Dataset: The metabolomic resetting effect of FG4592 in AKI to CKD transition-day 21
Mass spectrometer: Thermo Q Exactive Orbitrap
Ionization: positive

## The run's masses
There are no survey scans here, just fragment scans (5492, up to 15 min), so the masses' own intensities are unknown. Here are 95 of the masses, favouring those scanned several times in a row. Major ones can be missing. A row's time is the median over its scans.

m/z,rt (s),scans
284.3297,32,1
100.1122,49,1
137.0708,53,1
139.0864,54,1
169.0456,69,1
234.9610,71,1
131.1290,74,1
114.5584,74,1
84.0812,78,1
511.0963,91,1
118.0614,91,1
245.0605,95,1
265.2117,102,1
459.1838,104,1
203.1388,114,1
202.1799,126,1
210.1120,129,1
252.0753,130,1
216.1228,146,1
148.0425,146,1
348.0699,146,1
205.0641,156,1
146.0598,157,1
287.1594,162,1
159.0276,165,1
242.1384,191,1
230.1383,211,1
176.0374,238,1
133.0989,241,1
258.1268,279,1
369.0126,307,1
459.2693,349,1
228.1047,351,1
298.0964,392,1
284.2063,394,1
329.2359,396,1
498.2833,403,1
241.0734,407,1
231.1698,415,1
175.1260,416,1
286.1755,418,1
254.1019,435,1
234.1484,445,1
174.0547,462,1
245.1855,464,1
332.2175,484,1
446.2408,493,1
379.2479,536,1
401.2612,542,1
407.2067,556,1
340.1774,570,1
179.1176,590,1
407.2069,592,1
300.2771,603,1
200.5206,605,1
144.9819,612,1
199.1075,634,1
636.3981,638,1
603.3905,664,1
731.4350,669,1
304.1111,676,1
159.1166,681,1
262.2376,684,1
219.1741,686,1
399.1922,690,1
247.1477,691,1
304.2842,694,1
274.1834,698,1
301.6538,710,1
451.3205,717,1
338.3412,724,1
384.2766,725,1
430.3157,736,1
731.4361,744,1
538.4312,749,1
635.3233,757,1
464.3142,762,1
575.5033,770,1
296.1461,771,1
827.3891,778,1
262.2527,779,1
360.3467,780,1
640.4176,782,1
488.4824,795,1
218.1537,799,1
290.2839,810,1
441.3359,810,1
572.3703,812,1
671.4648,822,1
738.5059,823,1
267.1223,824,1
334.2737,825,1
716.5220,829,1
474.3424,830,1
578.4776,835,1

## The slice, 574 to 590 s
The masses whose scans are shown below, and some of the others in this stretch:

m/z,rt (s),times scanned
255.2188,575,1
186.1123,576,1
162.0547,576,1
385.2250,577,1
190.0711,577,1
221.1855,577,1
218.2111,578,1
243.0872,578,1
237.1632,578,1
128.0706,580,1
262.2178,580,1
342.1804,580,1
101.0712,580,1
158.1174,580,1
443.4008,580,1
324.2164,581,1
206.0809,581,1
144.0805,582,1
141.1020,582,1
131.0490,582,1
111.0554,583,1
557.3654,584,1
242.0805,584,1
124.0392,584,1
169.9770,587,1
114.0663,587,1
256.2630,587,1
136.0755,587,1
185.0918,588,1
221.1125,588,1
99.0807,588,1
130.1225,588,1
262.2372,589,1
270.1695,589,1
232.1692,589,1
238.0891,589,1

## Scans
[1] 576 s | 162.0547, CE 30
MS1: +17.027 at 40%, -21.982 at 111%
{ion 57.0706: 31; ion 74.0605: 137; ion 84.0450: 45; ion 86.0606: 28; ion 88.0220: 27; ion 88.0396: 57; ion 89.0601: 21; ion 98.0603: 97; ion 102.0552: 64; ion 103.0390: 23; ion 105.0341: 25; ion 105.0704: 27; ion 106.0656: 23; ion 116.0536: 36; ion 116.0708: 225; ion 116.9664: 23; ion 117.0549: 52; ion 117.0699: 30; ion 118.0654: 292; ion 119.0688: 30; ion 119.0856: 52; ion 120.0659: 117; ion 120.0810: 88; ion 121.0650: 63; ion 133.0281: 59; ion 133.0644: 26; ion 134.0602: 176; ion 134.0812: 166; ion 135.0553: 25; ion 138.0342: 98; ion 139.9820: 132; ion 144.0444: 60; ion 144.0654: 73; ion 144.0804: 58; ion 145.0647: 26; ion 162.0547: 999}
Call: C9H8NO2+; most likely C9H7NO2 as [M+H]+. No structure assigned.

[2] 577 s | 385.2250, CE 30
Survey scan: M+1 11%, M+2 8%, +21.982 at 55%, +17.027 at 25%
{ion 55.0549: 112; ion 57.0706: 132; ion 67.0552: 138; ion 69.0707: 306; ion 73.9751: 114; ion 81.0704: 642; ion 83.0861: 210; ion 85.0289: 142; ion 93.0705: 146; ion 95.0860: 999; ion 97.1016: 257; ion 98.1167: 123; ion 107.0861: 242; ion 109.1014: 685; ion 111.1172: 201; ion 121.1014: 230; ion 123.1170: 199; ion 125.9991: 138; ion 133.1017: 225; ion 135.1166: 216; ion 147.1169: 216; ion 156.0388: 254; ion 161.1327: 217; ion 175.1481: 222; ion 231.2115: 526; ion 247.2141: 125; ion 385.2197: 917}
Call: Fragments with one fitting formula: 161.1327 C12H17+, 147.1169 C11H15+, 135.1166 C10H15+, 133.1017 C10H13+, 123.1170 C9H15+, 121.1014 C9H13+, 111.1172 C8H15+, 109.1014 C8H13+, 107.0861 C8H11+, 97.1016 C7H13+, 95.0860 C7H11+, 93.0705 C7H9+, 85.0289 C4H5O2+, 83.0861 C6H11+, 81.0704 C6H9+, 57.0706 C4H9+, 55.0549 C4H7+.

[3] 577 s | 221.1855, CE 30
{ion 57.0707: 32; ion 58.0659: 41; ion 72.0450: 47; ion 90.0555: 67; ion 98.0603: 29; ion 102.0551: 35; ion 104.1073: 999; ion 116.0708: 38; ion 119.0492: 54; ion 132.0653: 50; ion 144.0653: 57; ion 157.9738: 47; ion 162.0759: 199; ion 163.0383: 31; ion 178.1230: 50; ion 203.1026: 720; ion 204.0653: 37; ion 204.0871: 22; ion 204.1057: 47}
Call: Fragments with one fitting formula: 104.1073 C5H14NO+, 90.0555 C3H8NO2+. Often a marker: 104.1073 (choline); isomers are possible. The spectrum may be mixed.

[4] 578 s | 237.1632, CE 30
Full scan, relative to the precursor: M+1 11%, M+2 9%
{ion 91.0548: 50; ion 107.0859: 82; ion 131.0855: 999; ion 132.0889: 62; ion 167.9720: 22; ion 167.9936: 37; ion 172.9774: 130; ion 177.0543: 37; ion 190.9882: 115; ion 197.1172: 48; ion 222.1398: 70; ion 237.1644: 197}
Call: Best ion formula, uncertain: C18H21+. The call may need more than this one scan. Confidence 0.83.
Ranked candidates:
1,1-bis(3,5-dimethylphenyl)ethanol, Cc1cc(C)cc(C(C)(O)c2cc(C)cc(C)c2)c1 as [M+H-H2O]+, p=0.06
4-[1-(3,4-dimethylphenyl)ethenyl]-1,2-dimethylbenzene, C=C(c1ccc(C)c(C)c1)c1ccc(C)c(C)c1 as [M+H]+, p=0.04
1-[1-(3,5-dimethylphenyl)ethenyl]-3,5-dimethylbenzene, C=C(c1cc(C)cc(C)c1)c1cc(C)cc(C)c1 as [M+H]+, p=0.03
none of these, p=0.87
Peak formulas, by exact mass:
m/z 91.0548 C7H7+
m/z 107.0859 C8H11+
m/z 131.0855 C10H11+
m/z 237.1644 precursor

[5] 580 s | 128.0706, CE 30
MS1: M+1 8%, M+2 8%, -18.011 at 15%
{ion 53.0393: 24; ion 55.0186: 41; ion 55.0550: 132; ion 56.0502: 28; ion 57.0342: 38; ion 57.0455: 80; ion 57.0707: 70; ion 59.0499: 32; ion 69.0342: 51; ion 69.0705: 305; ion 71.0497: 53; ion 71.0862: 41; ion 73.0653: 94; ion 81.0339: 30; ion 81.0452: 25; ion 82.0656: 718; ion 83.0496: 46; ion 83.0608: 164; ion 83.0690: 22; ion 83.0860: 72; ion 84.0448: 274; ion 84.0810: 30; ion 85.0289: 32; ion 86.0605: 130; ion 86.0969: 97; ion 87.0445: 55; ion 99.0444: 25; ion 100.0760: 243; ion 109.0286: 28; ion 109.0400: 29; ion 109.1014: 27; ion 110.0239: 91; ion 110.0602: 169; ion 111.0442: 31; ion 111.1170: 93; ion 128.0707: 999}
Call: Composition C6H10NO2+; not identified further. Confidence 1.00.
Peak formulas, by exact mass:
m/z 55.0186 C3H3O+ (C3H7NO lost)
m/z 55.0550 C4H7+ (C2H3NO2 lost)
m/z 57.0342 C3H5O+ (C3H5NO lost)
m/z 57.0707 C4H9+ (C2HNO2 lost)
m/z 59.0499 C3H7O+ (C3H3NO lost)
m/z 69.0342 C4H5O+ (C2H5NO lost)
m/z 69.0705 C5H9+ (CHNO2 lost)
m/z 71.0497 C4H7O+ (C2H3NO lost)
m/z 73.0653 C4H9O+ (C2HNO lost)
m/z 81.0339 C5H5O+ (CH5NO lost)
m/z 82.0656 C5H8N+ (CH2O2 lost)
m/z 83.0496 C5H7O+ (CH3NO lost)
m/z 84.0448 C4H6NO+ (C2H4O lost)
m/z 84.0810 C5H10N+ (CO2 lost)
m/z 85.0289 C4H5O2+ (C2H5N lost)
m/z 86.0605 C4H8NO+ (C2H2O lost)
m/z 87.0445 C4H7O2+ (C2H3N lost)
m/z 100.0760 C5H10NO+ (CO lost)
m/z 110.0602 C6H8NO+ (H2O lost)
m/z 111.0442 C6H7O2+ (NH3 lost)
m/z 128.0707 precursor

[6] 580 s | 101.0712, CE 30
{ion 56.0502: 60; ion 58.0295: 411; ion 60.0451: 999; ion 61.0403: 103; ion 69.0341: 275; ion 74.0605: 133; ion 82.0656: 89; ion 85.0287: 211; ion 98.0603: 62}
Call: Composition C4H9N2O+; not identified further. Confidence 0.99.
Peak formulas, by exact mass:
m/z 56.0502 C3H6N+ (CH3NO lost)
m/z 58.0295 C2H4NO+ (C2H5N lost)
m/z 60.0451 C2H6NO+ (C2H3N lost)
m/z 74.0605 C3H8NO+ (HCN lost)

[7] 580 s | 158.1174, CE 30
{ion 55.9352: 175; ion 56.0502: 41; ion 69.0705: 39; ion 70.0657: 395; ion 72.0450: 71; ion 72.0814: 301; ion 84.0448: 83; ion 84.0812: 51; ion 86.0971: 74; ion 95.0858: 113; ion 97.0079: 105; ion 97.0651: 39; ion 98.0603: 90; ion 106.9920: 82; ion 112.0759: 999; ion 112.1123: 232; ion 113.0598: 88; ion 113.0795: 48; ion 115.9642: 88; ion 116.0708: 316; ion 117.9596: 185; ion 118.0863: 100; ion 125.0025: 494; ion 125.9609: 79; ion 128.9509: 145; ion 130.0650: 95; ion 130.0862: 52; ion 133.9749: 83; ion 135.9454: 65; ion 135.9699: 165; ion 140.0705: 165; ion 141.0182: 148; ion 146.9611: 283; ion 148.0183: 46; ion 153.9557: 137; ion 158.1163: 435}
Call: C8H16NO2+; most likely C8H15NO2 as [M+H]+. No structure assigned. Confidence 0.94.
Peak formulas, by exact mass:
m/z 56.0502 C3H6N+
m/z 70.0657 C4H8N+ (C4H8O2 lost)
m/z 72.0450 C3H6NO+ (C5H10O lost)
m/z 72.0814 C4H10N+ (C4H6O2 lost)
m/z 84.0448 C4H6NO+ (C4H10O lost)
m/z 84.0812 C5H10N+ (C3H6O2 lost)
m/z 86.0971 C5H12N+ (C3H4O2 lost)
m/z 95.0858 C7H11+ (CH5NO2 lost)
m/z 98.0603 C5H8NO+ (C3H8O lost)
m/z 112.0759 C6H10NO+ (C2H6O lost)
m/z 112.1123 C7H14N+ (CH2O2 lost)
m/z 113.0598 C6H9O2+ (C2H7N lost)
m/z 116.0708 C5H10NO2+ (C3H6 lost)
m/z 118.0863 C5H12NO2+ (C3H4 lost)
m/z 130.0862 C6H12NO2+ (C2H4 lost)
m/z 158.1163 precursor

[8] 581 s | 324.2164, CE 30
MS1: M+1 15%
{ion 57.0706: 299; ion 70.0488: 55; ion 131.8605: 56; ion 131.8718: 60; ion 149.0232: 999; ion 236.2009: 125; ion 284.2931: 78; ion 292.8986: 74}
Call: Composition C18H30NO4+; not identified further. Confidence 0.96.
Peak formulas, by exact mass:
m/z 57.0706 C4H9+
m/z 149.0232 C8H5O3+
m/z 236.2009 C15H26NO+ (C3H4O3 lost)

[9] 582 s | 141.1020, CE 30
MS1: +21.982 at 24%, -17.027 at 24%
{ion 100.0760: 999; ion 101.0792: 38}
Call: Composition C7H13N2O+; not identified further. Confidence 1.00.
Peak formulas, by exact mass:
m/z 100.0760 C5H10NO+ (C2H3N lost)

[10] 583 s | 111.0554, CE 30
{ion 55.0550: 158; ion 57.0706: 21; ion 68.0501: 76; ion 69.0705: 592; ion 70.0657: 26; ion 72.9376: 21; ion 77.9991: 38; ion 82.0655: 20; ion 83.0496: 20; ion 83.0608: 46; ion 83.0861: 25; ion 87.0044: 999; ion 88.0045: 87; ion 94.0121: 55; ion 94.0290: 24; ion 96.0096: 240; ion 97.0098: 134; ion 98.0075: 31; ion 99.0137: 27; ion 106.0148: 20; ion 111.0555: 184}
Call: Best ion formula, uncertain: C5H7N2O+. This ion alone may not settle the call. Much of the strong signal is not assigned to this ion. The spectrum may be mixed.

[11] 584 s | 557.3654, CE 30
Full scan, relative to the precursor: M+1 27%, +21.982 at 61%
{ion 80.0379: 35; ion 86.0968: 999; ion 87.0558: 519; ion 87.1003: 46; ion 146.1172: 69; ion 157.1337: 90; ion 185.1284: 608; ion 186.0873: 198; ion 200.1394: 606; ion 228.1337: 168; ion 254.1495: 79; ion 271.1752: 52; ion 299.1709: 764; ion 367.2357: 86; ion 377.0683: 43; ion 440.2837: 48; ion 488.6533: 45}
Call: Fragments with one fitting formula: 157.1337 C8H17N2O+, 87.0558 C3H7N2O+, 86.0968 C5H12N+. Often a marker: 86.0968 (leucine or isoleucine immonium); isomers are possible.

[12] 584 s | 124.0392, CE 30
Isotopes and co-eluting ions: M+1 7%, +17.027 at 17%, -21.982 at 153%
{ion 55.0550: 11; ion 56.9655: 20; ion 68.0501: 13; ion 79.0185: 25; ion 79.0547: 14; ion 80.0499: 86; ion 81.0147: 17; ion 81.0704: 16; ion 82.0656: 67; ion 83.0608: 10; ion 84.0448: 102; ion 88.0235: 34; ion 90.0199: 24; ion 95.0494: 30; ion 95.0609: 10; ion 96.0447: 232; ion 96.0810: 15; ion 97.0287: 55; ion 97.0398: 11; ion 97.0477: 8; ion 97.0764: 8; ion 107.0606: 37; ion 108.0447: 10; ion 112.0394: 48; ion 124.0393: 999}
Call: Composition C6H6NO2+; not identified further. Confidence 1.00.
Peak formulas, by exact mass:
m/z 68.0501 C4H6N+ (C2O2 lost)
m/z 79.0185 C5H3O+ (CH3NO lost)
m/z 80.0499 C5H6N+ (CO2 lost)
m/z 96.0447 C5H6NO+ (CO lost)
m/z 97.0287 C5H5O2+ (HCN lost)
m/z 124.0393 precursor

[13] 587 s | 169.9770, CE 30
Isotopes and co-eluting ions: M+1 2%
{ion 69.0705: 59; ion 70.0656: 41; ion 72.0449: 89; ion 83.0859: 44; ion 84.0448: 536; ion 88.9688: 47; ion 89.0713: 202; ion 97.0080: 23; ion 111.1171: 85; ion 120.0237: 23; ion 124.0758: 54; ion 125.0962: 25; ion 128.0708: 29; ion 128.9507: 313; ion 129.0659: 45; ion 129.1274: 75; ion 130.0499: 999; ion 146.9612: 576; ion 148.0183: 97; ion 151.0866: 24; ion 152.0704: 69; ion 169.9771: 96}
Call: Likely iron adduct ion: FeC4H6N2O2+. Confidence 0.97.

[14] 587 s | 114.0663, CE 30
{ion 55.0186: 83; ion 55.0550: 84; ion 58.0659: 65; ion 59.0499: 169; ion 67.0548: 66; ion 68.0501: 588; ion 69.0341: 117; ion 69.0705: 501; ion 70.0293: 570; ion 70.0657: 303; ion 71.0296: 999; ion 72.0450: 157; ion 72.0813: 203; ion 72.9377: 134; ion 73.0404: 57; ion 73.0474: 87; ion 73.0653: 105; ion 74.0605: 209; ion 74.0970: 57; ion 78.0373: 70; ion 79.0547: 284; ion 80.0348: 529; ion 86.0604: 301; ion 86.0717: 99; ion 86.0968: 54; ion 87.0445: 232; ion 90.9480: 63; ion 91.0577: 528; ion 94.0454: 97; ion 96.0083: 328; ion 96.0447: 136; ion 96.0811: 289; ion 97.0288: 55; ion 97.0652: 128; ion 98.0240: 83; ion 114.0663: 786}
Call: Best ion formula, uncertain: C4H8N3O+. The call may need more than this one scan. The spectrum may be mixed.

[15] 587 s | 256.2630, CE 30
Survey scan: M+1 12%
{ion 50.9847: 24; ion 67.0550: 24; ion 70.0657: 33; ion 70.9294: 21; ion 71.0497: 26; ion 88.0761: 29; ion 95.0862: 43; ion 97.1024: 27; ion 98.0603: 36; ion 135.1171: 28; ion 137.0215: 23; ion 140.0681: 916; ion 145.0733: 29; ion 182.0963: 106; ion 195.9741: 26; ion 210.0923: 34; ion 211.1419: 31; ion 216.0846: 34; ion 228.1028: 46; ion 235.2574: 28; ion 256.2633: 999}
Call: Best ion formula, uncertain: C16H34NO+. The call may need more than this one scan. Much of the strong signal is not assigned to this ion.

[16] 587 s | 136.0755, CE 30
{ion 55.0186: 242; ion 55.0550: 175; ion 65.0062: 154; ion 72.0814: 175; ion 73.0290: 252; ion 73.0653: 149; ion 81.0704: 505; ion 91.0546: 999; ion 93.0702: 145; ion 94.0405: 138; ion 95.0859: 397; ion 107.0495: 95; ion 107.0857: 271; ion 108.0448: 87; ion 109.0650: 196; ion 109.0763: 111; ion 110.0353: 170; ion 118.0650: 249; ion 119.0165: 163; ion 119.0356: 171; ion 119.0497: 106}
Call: Composition C8H10NO+; not identified further. Confidence 0.99.
Peak formulas, by exact mass:
m/z 55.0186 C3H3O+ (C5H7N lost)
m/z 55.0550 C4H7+ (C4H3NO lost)
m/z 81.0704 C6H9+ (C2HNO lost)
m/z 91.0546 C7H7+ (CH3NO lost)
m/z 93.0702 C7H9+ (HNCO lost)
m/z 107.0495 C7H7O+ (CH3N lost)
m/z 108.0448 C6H6NO+ (C2H4 lost)
m/z 109.0650 C7H9O+ (HCN lost)
m/z 118.0650 C8H8N+ (H2O lost)
m/z 119.0497 C8H7O+ (NH3 lost)

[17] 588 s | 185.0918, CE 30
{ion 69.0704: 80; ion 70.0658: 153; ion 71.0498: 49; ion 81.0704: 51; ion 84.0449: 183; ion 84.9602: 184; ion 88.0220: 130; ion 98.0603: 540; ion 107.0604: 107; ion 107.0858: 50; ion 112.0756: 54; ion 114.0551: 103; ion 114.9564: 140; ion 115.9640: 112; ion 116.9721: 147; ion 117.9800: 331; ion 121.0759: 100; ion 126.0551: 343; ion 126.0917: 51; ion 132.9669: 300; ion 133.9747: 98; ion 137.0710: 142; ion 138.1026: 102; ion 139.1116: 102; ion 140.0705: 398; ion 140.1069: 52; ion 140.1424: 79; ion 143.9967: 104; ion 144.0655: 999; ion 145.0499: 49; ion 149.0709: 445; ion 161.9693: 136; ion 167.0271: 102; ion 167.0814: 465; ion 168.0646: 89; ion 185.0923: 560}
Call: Composition C8H13N2O3+; not identified further. Confidence 0.98.
Peak formulas, by exact mass:
m/z 69.0704 C5H9+
m/z 70.0658 C4H8N+
m/z 71.0498 C4H7O+
m/z 81.0704 C6H9+
m/z 84.0449 C4H6NO+
m/z 98.0603 C5H8NO+ (C3H5NO2 lost)
m/z 107.0604 C6H7N2+ (C2H6O3 lost)
m/z 112.0756 C6H10NO+ (C2H3NO2 lost)
m/z 114.0551 C5H8NO2+ (C3H5NO lost)
m/z 121.0759 C7H9N2+ (CH2O2 + H2O lost)
m/z 126.0551 C6H8NO2+ (C2H5NO lost)
m/z 126.0917 C7H12NO+ (CHNO2 lost)
m/z 137.0710 C7H9N2O+ (CH4O2 lost)
m/z 140.0705 C7H10NO2+ (CH3NO lost)
m/z 144.0655 C6H10NO3+ (C2H3N lost)
m/z 149.0709 C8H9N2O+ (2 H2O lost)
m/z 167.0814 C8H11N2O2+ (H2O lost)
m/z 185.0923 precursor

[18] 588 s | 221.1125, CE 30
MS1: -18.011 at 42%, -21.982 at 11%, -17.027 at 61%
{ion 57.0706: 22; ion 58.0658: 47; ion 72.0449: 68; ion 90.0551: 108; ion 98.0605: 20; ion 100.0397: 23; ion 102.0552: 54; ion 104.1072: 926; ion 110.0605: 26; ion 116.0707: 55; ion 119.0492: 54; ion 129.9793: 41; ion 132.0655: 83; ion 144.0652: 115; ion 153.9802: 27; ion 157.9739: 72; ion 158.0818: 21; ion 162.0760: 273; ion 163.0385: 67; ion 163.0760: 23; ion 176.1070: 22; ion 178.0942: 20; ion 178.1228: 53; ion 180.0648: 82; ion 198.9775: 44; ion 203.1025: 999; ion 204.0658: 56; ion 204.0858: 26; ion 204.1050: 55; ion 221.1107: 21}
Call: C8H17N2O5+; most likely C8H16N2O5 as [M+H]+. No structure assigned. Confidence 0.85.
Ranked candidates for C8H16N2O5 [M+H]+:
5-amino-2-(2,3-dihydroxypropylamino)-5-oxopentanoic acid, NC(=O)CCC(NCC(O)CO)C(=O)O, p=0.08
CC(NC(CCC(N)=O)C(=O)O)C(O)O, p=0.06
none of these, p=0.86
Peak formulas, by exact mass:
m/z 58.0658 C3H8N+
m/z 72.0449 C3H6NO+
m/z 90.0551 C3H8NO2+
m/z 102.0552 C4H8NO2+
m/z 104.1072 C5H14NO+
m/z 116.0707 C5H10NO2+
m/z 132.0655 C5H10NO3+ (C3H7NO2 lost)
m/z 144.0652 C6H10NO3+ (C2H7NO2 lost)
m/z 162.0760 C6H12NO4+ (C2H5NO lost)
m/z 203.1025 C8H15N2O4+ (H2O lost)

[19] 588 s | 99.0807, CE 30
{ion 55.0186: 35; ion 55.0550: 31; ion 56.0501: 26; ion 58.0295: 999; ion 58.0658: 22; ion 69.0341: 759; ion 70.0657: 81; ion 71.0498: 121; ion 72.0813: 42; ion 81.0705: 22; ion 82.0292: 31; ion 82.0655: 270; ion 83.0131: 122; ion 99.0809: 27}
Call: Fragments with one fitting formula: 71.0498 C4H7O+, 70.0657 C4H8N+, 69.0341 C4H5O+. The spectrum may be mixed.

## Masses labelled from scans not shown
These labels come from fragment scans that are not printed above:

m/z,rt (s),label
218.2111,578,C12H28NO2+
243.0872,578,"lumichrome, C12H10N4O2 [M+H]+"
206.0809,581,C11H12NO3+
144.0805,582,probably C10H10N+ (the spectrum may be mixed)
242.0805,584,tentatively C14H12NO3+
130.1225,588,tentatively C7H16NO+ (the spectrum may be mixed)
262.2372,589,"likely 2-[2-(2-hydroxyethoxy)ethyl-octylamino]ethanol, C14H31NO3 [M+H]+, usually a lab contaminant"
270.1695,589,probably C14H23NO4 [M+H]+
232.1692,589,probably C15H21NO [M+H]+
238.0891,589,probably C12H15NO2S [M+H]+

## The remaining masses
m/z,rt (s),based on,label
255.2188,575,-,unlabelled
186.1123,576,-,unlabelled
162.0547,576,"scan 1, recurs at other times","probably C9H7NO2 [M+H]+ (perhaps background, or a peak's tail)"
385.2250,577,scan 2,unlabelled
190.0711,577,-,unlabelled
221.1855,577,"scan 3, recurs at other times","unlabelled (perhaps background, or a peak's tail)"
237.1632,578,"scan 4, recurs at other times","tentatively C18H21+ (perhaps background, or a peak's tail)"
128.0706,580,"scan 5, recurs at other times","C6H10NO2+ (perhaps background, or a peak's tail)"
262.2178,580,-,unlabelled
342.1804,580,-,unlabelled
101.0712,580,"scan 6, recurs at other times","C4H9N2O+ (perhaps background, or a peak's tail)"
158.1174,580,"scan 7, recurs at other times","probably C8H15NO2 [M+H]+ (perhaps background, or a peak's tail)"
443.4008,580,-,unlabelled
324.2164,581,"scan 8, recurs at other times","C18H30NO4+ (perhaps background, or a peak's tail)"
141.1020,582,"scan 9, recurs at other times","C7H13N2O+ (perhaps background, or a peak's tail)"
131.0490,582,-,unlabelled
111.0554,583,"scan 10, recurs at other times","tentatively C5H7N2O+ (the spectrum may be mixed) (perhaps background, or a peak's tail)"
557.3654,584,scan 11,unlabelled
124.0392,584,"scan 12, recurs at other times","C6H6NO2+ (perhaps background, or a peak's tail)"
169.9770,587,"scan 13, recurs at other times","probably an iron adduct ion (perhaps background, or a peak's tail)"
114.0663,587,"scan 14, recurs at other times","tentatively C4H8N3O+ (the spectrum may be mixed) (perhaps background, or a peak's tail)"
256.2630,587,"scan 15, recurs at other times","tentatively C16H34NO+ (the spectrum may be mixed) (perhaps background, or a peak's tail)"
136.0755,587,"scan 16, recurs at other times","C8H10NO+ (perhaps background, or a peak's tail)"
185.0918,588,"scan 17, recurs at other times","C8H13N2O3+ (perhaps background, or a peak's tail)"
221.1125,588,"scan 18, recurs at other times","probably C8H16N2O5 [M+H]+ (perhaps background, or a peak's tail)"
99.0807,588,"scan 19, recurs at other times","unlabelled (perhaps background, or a peak's tail)"